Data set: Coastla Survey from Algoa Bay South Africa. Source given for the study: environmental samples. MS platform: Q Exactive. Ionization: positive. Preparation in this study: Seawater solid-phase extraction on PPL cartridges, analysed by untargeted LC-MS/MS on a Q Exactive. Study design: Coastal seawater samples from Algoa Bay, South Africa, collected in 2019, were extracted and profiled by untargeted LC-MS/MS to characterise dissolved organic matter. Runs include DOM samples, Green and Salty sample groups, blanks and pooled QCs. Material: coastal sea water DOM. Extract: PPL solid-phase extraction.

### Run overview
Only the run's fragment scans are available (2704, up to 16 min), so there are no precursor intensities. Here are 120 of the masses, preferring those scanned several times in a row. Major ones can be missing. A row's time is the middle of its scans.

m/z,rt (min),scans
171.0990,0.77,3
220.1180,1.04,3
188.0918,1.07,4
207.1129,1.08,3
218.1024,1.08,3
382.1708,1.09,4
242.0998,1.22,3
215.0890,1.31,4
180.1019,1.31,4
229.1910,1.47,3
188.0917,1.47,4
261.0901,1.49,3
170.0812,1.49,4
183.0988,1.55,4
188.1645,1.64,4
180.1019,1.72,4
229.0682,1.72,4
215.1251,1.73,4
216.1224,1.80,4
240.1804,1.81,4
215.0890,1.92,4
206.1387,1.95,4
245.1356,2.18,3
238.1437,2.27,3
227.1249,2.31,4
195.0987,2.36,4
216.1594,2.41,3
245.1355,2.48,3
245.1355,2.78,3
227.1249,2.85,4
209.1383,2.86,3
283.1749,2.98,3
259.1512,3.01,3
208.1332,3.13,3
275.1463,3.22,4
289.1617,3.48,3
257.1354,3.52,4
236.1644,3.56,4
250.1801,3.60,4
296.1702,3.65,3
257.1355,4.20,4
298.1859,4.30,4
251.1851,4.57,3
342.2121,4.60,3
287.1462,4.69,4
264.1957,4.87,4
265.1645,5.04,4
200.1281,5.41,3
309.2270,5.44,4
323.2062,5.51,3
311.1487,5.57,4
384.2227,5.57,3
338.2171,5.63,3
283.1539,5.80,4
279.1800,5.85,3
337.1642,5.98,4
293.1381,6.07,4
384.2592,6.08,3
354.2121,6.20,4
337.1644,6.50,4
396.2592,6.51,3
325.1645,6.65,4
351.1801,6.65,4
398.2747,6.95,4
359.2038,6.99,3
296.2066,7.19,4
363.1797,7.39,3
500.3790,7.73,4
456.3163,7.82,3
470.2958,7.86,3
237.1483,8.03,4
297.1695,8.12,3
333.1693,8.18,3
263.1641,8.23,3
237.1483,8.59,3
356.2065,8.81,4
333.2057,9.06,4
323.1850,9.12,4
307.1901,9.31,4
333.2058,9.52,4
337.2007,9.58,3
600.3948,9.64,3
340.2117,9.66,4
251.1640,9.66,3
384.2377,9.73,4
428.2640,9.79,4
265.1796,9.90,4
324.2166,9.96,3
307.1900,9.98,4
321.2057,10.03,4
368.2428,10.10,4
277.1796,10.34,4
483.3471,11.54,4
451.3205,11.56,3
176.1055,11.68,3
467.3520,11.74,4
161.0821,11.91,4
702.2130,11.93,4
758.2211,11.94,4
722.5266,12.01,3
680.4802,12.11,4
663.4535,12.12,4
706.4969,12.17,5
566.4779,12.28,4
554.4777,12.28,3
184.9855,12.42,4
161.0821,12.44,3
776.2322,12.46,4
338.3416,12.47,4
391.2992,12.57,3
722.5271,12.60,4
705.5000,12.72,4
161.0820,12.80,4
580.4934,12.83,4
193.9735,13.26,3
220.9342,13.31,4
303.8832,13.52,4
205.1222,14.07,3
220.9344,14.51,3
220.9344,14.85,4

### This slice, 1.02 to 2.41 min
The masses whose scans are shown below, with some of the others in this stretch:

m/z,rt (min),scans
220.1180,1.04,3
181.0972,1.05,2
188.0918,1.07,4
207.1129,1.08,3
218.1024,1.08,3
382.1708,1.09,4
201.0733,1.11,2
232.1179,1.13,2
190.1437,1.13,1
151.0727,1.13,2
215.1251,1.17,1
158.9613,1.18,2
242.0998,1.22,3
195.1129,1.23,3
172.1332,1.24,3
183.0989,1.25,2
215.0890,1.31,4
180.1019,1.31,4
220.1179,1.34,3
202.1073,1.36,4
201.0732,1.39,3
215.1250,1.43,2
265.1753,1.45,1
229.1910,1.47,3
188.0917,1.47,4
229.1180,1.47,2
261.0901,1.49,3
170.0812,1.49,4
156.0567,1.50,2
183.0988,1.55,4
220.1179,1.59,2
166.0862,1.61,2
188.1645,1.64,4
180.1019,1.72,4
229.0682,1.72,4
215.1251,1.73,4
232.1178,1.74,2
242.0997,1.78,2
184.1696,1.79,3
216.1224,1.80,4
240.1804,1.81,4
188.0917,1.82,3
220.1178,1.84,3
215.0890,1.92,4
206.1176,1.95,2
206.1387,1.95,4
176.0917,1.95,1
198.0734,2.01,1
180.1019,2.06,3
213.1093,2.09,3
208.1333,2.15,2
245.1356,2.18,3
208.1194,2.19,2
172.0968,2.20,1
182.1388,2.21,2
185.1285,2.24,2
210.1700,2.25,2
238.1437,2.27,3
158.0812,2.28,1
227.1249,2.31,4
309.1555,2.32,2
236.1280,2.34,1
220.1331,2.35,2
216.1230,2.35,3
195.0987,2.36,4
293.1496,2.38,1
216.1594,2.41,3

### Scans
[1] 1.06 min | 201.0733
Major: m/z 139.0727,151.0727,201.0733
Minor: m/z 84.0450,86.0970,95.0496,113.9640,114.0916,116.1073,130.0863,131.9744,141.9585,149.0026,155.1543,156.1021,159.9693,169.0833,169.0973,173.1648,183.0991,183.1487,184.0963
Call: Best ion formula, uncertain: C7H14NaO5+.
Possible structures for C7H14O5 [M+Na]+ (probability):
- 7-(trioxidanyl)heptanoic acid, O=C(O)CCCCCCOOO 0.14
- something else 0.86
Peak formulas, by exact mass:
- 95.0496: C6H7O+
- 139.0727: C6H12NaO2+
- 201.0733: precursor

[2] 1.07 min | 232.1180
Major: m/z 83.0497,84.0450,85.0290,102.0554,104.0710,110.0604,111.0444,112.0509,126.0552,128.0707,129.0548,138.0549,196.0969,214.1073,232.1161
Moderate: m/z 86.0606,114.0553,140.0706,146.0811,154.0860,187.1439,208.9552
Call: Mass differences fit H2O to 214.1073, 2 H2O to 196.0969, C6H10O4 to 86.0606. Small ions: 154.0860 C8H12NO2+, 146.0811 C6H12NO3+, 140.0706 C7H10NO2+, 129.0548 C6H9O3+, 128.0707 C6H10NO2+, 126.0552 C6H8NO2+, 114.0553 C5H8NO2+, 112.0509 C4H6N3O+, 111.0444 C6H7O2+, 110.0604 C6H8NO+, 104.0710 C4H10NO2+, 102.0554 C4H8NO2+. No confident formula. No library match.

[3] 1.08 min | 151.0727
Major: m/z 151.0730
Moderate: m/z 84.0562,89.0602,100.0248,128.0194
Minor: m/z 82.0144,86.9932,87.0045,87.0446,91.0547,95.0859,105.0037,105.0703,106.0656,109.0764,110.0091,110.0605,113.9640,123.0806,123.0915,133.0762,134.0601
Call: Best ion formula, uncertain: C5H7N6+. May be an in-source fragment.

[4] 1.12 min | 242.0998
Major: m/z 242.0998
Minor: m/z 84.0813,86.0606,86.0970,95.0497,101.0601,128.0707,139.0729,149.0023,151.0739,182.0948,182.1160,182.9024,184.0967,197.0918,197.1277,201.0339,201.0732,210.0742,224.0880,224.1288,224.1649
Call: Best ion formula, uncertain: C9H17NNaO5+.
Peak formulas, by exact mass:
- 84.0813: C5H10N+
- 86.0606: C4H8NO+
- 86.0970: C5H12N+
- 95.0497: C6H7O+
- 101.0601: C5H9O2+
- 128.0707: C6H10NO2+
- 139.0729: C6H12NaO2+
- 151.0739: C7H12NaO2+
- 184.0967: C9H14NO3+
- 201.0732: C7H14NaO5+
- 210.0742: C8H13NNaO4+
- 242.0998: precursor

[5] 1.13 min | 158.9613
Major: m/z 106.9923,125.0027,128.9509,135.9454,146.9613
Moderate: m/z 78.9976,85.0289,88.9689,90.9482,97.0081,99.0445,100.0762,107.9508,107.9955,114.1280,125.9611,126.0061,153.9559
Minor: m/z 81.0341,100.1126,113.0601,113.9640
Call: Likely salt cluster ion.

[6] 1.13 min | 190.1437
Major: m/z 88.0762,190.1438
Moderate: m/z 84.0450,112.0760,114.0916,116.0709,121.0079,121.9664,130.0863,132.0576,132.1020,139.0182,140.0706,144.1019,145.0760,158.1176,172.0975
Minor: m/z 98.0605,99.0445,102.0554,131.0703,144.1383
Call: C9H20NO3+; most likely C9H19NO3 as [M+H]+. No structure assigned.
Peak formulas, by exact mass:
- 84.0450: C4H6NO+
- 88.0762: C4H10NO+
- 98.0605: C5H8NO+
- 99.0445: C5H7O2+
- 102.0554: C4H8NO2+
- 112.0760: C6H10NO+
- 114.0916: C6H12NO+
- 116.0709: C5H10NO2+
- 130.0863: C6H12NO2+
- 131.0703: C6H11O3+
- 132.1020: C6H14NO2+
- 144.1019: C7H14NO2+
- 144.1383: C8H18NO+
- 158.1176: C8H16NO2+
- 190.1438: precursor

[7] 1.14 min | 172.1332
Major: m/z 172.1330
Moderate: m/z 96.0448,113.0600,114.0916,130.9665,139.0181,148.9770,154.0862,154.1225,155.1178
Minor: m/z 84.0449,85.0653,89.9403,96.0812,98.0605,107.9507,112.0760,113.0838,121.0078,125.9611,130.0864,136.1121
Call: C9H18NO2+; most likely C9H17NO2 as [M+H]+. No structure assigned.

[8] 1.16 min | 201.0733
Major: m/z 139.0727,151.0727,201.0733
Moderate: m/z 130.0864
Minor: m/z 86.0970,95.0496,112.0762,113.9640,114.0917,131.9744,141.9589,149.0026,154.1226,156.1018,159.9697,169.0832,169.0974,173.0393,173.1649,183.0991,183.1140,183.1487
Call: Best ion formula, uncertain: C7H14NaO5+.

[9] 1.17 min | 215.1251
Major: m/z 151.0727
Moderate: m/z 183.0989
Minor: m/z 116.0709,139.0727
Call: Best ion formula, uncertain: C7H15N6O2+. This ion alone may not settle the call.
Peak formulas, by exact mass:
- 183.0989: C6H11N6O+

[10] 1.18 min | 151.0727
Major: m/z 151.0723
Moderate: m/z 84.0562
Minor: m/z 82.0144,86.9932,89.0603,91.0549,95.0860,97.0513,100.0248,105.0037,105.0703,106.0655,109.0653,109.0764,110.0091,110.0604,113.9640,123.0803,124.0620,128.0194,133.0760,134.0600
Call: Mass differences fit HCN to 124.0620. Small ions: 110.0604 C6H8NO+, 109.0764 C6H9N2+, 106.0655 C7H8N+, 97.0513 C3H5N4+, 95.0860 C7H11+. No confident formula. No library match.

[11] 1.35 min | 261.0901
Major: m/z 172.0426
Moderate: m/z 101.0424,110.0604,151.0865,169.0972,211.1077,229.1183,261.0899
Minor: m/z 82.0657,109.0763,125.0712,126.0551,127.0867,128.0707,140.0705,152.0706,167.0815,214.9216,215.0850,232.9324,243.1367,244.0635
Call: Best ion formula, uncertain: C10H17N2O4S+. This scan alone may not settle the call.
Peak formulas, by exact mass:
- 82.0657: C5H8N+
- 101.0424: C5H9S+
- 110.0604: C6H8NO+
- 125.0712: C6H9N2O+
- 127.0867: C6H11N2O+
- 128.0707: C6H10NO2+
- 140.0705: C7H10NO2+
- 151.0865: C8H11N2O+
- 152.0706: C8H10NO2+
- 169.0972: C8H13N2O2+
- 172.0426: C7H10NO2S+
- 211.1077: C10H15N2O3+
- 215.0850: C9H15N2O2S+
- 229.1183: C10H17N2O4+
- 244.0635: C10H14NO4S+
- 261.0899: precursor

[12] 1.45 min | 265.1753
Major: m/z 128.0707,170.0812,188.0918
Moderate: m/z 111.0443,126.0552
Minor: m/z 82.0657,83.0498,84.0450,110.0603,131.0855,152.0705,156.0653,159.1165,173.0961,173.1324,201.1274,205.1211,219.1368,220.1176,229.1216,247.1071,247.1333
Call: C11H25N2O5+; most likely C11H21NO5 as [M+NH4]+. No structure assigned.
Peak formulas, by exact mass:
- 83.0498: C5H7O+
- 84.0450: C4H6NO+
- 110.0603: C6H8NO+
- 111.0443: C6H7O2+
- 126.0552: C6H8NO2+
- 128.0707: C6H10NO2+
- 170.0812: C8H12NO3+
- 188.0918: C8H14NO4+
- 220.1176: C9H18NO5+

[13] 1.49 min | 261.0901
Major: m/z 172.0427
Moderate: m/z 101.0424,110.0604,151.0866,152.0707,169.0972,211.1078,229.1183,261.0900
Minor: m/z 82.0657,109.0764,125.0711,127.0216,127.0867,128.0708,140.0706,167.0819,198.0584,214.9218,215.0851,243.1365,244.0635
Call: Composition C10H17N2O4S+; not identified further.
Peak formulas, by exact mass:
- 82.0657: C5H8N+
- 101.0424: C5H9S+
- 110.0604: C6H8NO+
- 125.0711: C6H9N2O+
- 127.0867: C6H11N2O+
- 128.0708: C6H10NO2+
- 140.0706: C7H10NO2+
- 151.0866: C8H11N2O+
- 152.0707: C8H10NO2+
- 167.0819: C8H11N2O2+
- 169.0972: C8H13N2O2+
- 172.0427: C7H10NO2S+
- 211.1078: C10H15N2O3+
- 215.0851: C9H15N2O2S+
- 229.1183: C10H17N2O4+
- 244.0635: C10H14NO4S+
- 261.0900: precursor

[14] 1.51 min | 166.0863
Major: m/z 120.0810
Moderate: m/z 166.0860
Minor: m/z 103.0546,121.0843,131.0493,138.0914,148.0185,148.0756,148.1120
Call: Composition C9H12NO2+; not identified further. Class: Carboxylic acids and derivatives.
Peak formulas, by exact mass:
- 103.0546: C8H7+
- 120.0810: C8H10N+
- 138.0914: C8H12NO+
- 166.0860: precursor

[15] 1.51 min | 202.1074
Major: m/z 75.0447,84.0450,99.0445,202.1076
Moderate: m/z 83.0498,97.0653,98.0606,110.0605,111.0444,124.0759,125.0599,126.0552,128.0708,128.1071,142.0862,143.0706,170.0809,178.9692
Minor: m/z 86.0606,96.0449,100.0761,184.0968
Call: Composition C9H16NO4+; not identified further.
Peak formulas, by exact mass:
- 75.0447: C3H7O2+
- 83.0498: C5H7O+
- 84.0450: C4H6NO+
- 86.0606: C4H8NO+
- 96.0449: C5H6NO+
- 97.0653: C6H9O+
- 98.0606: C5H8NO+
- 99.0445: C5H7O2+
- 100.0761: C5H10NO+
- 110.0605: C6H8NO+
- 111.0444: C6H7O2+
- 124.0759: C7H10NO+
- 125.0599: C7H9O2+
- 126.0552: C6H8NO2+
- 128.0708: C6H10NO2+
- 128.1071: C7H14NO+
- 142.0862: C7H12NO2+
- 143.0706: C7H11O3+
- 170.0809: C8H12NO3+
- 184.0968: C9H14NO3+
- 202.1076: precursor

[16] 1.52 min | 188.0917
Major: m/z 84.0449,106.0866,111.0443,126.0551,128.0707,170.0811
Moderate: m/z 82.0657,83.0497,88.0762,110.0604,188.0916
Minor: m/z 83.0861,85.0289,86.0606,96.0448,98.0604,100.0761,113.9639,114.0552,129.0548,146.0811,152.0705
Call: Composition C8H14NO4+; not identified further. May be an in-source fragment.
Peak formulas, by exact mass:
- 82.0657: C5H8N+
- 83.0497: C5H7O+
- 83.0861: C6H11+
- 84.0449: C4H6NO+
- 85.0289: C4H5O2+
- 86.0606: C4H8NO+
- 88.0762: C4H10NO+
- 98.0604: C5H8NO+
- 100.0761: C5H10NO+
- 106.0866: C4H12NO2+
- 110.0604: C6H8NO+
- 111.0443: C6H7O2+
- 114.0552: C5H8NO2+
- 126.0551: C6H8NO2+
- 128.0707: C6H10NO2+
- 146.0811: C6H12NO3+
- 152.0705: C8H10NO2+
- 170.0811: C8H12NO3+
- 188.0916: precursor

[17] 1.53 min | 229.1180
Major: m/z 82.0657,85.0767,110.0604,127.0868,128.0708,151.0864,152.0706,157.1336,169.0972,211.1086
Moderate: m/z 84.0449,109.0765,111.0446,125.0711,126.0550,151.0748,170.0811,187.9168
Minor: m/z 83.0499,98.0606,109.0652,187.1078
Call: Composition C10H17N2O4+; not identified further.
Peak formulas, by exact mass:
- 82.0657: C5H8N+
- 83.0499: C5H7O+
- 84.0449: C4H6NO+
- 85.0767: C4H9N2+
- 98.0606: C5H8NO+
- 109.0652: C7H9O+
- 109.0765: C6H9N2+
- 110.0604: C6H8NO+
- 111.0446: C6H7O2+
- 125.0711: C6H9N2O+
- 126.0550: C6H8NO2+
- 127.0868: C6H11N2O+
- 128.0708: C6H10NO2+
- 151.0748: C9H11O2+
- 151.0864: C8H11N2O+
- 152.0706: C8H10NO2+
- 157.1336: C8H17N2O+
- 169.0972: C8H13N2O2+
- 170.0811: C8H12NO3+
- 187.1078: C8H15N2O3+
- 211.1086: C10H15N2O3+

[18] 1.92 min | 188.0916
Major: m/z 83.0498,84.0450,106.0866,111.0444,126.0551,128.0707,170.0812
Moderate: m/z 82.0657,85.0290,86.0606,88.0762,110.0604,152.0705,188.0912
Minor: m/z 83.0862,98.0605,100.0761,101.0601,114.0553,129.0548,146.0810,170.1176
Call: Composition C8H14NO4+; not identified further. May be an in-source fragment.
Peak formulas, by exact mass:
- 82.0657: C5H8N+
- 83.0498: C5H7O+
- 83.0862: C6H11+
- 84.0450: C4H6NO+
- 85.0290: C4H5O2+
- 86.0606: C4H8NO+
- 88.0762: C4H10NO+
- 98.0605: C5H8NO+
- 100.0761: C5H10NO+
- 101.0601: C5H9O2+
- 106.0866: C4H12NO2+
- 110.0604: C6H8NO+
- 111.0444: C6H7O2+
- 114.0553: C5H8NO2+
- 126.0551: C6H8NO2+
- 128.0707: C6H10NO2+
- 129.0548: C6H9O3+
- 146.0810: C6H12NO3+
- 152.0705: C8H10NO2+
- 170.0812: C8H12NO3+
- 188.0912: precursor

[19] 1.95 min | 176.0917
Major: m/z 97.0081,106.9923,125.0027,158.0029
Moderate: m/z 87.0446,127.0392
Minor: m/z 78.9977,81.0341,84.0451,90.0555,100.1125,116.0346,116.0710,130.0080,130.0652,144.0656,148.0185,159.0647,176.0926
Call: Composition C7H14NO4+; not identified further. Some main peaks are unassigned, so the spectrum may be mixed.

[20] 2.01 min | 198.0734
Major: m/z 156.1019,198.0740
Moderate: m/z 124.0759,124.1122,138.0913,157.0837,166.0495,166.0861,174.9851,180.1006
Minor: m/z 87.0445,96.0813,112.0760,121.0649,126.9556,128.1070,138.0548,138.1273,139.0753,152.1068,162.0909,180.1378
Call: Composition C7H13NNaO4+; not identified further. This ion alone may not settle the call.

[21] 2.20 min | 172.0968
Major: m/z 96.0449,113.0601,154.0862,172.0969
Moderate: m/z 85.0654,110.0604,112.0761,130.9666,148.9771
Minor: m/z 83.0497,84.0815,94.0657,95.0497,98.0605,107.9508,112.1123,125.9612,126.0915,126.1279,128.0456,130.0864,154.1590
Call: Composition C8H14NO3+; not identified further.
Peak formulas, by exact mass:
- 83.0497: C5H7O+
- 84.0815: C5H10N+
- 85.0654: C5H9O+
- 94.0657: C6H8N+
- 95.0497: C6H7O+
- 96.0449: C5H6NO+
- 98.0605: C5H8NO+
- 110.0604: C6H8NO+
- 112.0761: C6H10NO+
- 113.0601: C6H9O2+
- 126.0915: C7H12NO+
- 130.0864: C6H12NO2+
- 154.0862: C8H12NO2+
- 172.0969: precursor

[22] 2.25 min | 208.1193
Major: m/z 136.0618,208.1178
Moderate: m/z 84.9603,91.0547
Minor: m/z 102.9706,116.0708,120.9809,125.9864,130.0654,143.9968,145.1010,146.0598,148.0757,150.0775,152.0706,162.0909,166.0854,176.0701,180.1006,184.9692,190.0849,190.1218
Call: Small ions: 150.0775 C6H8N5+, 136.0618 C5H6N5+, 116.0708 C5H10NO2+. Possible markers: 136.0618 (protonated adenine). No confident formula. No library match.

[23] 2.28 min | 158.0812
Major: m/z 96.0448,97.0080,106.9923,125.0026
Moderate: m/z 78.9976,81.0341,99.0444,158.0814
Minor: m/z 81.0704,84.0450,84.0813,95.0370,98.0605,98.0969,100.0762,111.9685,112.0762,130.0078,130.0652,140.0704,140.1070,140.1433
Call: Composition C7H12NO3+; not identified further. Some main peaks are unassigned, so the spectrum may be mixed.

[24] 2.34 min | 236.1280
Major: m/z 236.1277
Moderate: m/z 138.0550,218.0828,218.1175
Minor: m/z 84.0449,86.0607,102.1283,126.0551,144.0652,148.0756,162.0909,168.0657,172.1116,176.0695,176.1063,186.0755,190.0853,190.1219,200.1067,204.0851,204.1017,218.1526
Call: Composition C13H18NO3+; not identified further.
Peak formulas, by exact mass:
- 84.0449: C4H6NO+
- 86.0607: C4H8NO+
- 126.0551: C6H8NO2+
- 138.0550: C7H8NO2+
- 144.0652: C6H10NO3+
- 148.0756: C9H10NO+
- 162.0909: C10H12NO+
- 168.0657: C8H10NO3+
- 172.1116: C12H14N+
- 176.1063: C11H14NO+
- 190.0853: C11H12NO2+
- 190.1219: C12H16NO+
- 200.1067: C13H14NO+
- 204.1017: C12H14NO2+
- 218.1175: C13H16NO2+
- 236.1277: precursor

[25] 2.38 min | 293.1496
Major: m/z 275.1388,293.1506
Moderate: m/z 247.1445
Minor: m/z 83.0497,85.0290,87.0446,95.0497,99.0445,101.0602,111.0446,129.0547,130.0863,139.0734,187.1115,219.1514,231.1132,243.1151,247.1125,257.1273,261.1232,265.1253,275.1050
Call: Composition C15H21N2O4+; not identified further.
Peak formulas, by exact mass:
- 83.0497: C5H7O+
- 85.0290: C4H5O2+
- 87.0446: C4H7O2+
- 95.0497: C6H7O+
- 99.0445: C5H7O2+
- 101.0602: C5H9O2+
- 111.0446: C6H7O2+
- 129.0547: C6H9O3+
- 130.0863: C6H12NO2+
- 187.1115: C13H15O+
- 231.1132: C13H15N2O2+
- 247.1445: C14H19N2O2+
- 261.1232: C14H17N2O3+
- 275.1388: C15H19N2O3+
- 293.1506: precursor

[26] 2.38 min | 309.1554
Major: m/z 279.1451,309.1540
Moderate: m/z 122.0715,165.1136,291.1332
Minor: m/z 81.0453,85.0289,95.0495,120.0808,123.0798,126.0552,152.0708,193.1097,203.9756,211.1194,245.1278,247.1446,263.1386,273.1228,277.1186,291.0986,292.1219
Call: Mass differences fit CH2O to 279.1451. Small ions: 165.1136 C8H13N4+, 126.0552 C6H8NO2+, 122.0715 C6H8N3+. Candidate ion formulas, none certain: C14H21N4O4+ 0.36. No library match.

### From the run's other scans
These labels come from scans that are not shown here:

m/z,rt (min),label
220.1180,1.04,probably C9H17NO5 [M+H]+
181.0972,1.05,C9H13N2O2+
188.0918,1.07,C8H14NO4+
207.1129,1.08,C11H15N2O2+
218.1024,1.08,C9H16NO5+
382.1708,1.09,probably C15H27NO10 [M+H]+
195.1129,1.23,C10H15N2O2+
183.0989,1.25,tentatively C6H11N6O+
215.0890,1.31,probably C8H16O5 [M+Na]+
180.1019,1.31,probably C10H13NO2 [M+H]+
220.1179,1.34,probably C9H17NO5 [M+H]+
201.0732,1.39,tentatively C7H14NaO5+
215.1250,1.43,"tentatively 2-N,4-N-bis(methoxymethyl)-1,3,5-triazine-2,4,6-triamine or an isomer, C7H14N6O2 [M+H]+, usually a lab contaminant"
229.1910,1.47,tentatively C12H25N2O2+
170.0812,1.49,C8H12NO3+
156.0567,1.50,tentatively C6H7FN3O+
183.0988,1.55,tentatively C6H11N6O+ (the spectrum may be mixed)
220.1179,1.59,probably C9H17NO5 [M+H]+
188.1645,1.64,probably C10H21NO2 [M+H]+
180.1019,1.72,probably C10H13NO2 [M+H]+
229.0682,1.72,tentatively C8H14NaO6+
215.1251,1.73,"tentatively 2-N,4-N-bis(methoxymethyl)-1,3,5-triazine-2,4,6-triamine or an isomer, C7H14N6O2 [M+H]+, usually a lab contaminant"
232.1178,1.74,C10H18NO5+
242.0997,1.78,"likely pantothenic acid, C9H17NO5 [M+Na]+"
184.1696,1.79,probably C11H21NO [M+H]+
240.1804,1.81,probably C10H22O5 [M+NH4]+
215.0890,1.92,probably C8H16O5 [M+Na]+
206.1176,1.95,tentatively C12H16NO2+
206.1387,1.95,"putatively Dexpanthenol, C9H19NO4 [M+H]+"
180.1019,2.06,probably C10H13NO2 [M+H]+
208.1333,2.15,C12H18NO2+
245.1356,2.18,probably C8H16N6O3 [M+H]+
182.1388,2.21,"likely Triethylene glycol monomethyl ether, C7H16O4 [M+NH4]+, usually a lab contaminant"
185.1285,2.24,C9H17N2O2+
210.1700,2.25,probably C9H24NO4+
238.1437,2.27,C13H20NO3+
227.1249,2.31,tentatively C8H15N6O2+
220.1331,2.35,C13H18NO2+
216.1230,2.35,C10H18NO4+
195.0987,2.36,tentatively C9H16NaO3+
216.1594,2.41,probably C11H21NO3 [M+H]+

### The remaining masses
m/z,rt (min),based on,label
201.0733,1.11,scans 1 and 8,tentatively C7H14NaO5+
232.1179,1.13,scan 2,unknown
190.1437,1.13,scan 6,probably C9H19NO3 [M+H]+
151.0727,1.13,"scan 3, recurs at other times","tentatively C5H7N6+ (perhaps background, or a peak's tail)"
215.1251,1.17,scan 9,tentatively C7H15N6O2+
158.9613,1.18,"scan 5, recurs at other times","probably a salt cluster ion (perhaps background, or a peak's tail)"
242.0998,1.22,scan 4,tentatively C9H17NNaO5+
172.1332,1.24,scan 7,probably C9H17NO2 [M+H]+
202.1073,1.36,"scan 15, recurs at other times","C9H16NO4+ (perhaps background, or a peak's tail)"
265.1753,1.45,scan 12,probably C11H21NO5 [M+NH4]+
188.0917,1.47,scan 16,C8H14NO4+
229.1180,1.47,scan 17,C10H17N2O4+
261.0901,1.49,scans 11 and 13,tentatively C10H17N2O4S+
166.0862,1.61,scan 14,C9H12NO2+
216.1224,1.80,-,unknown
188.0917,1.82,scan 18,C8H14NO4+
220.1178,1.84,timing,probably [M+H]+ of the molecule that gives 242.0997 (likely pantothenic acid)
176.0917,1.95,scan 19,probably C7H14NO4+ (the spectrum may be mixed)
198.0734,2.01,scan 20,probably C7H13NNaO4+
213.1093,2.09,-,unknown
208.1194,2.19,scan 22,unknown
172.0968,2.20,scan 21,C8H14NO3+
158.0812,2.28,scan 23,probably C7H12NO3+ (the spectrum may be mixed)
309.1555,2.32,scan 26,unknown
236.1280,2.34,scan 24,C13H18NO3+
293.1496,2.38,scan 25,C15H21N2O4+

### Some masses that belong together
- At 1.78 min, 2 masses probably come from one molecule, likely pantothenic acid (C9H17NO5): 242.0997 [M+Na]+ and 220.1178 [M+H]+.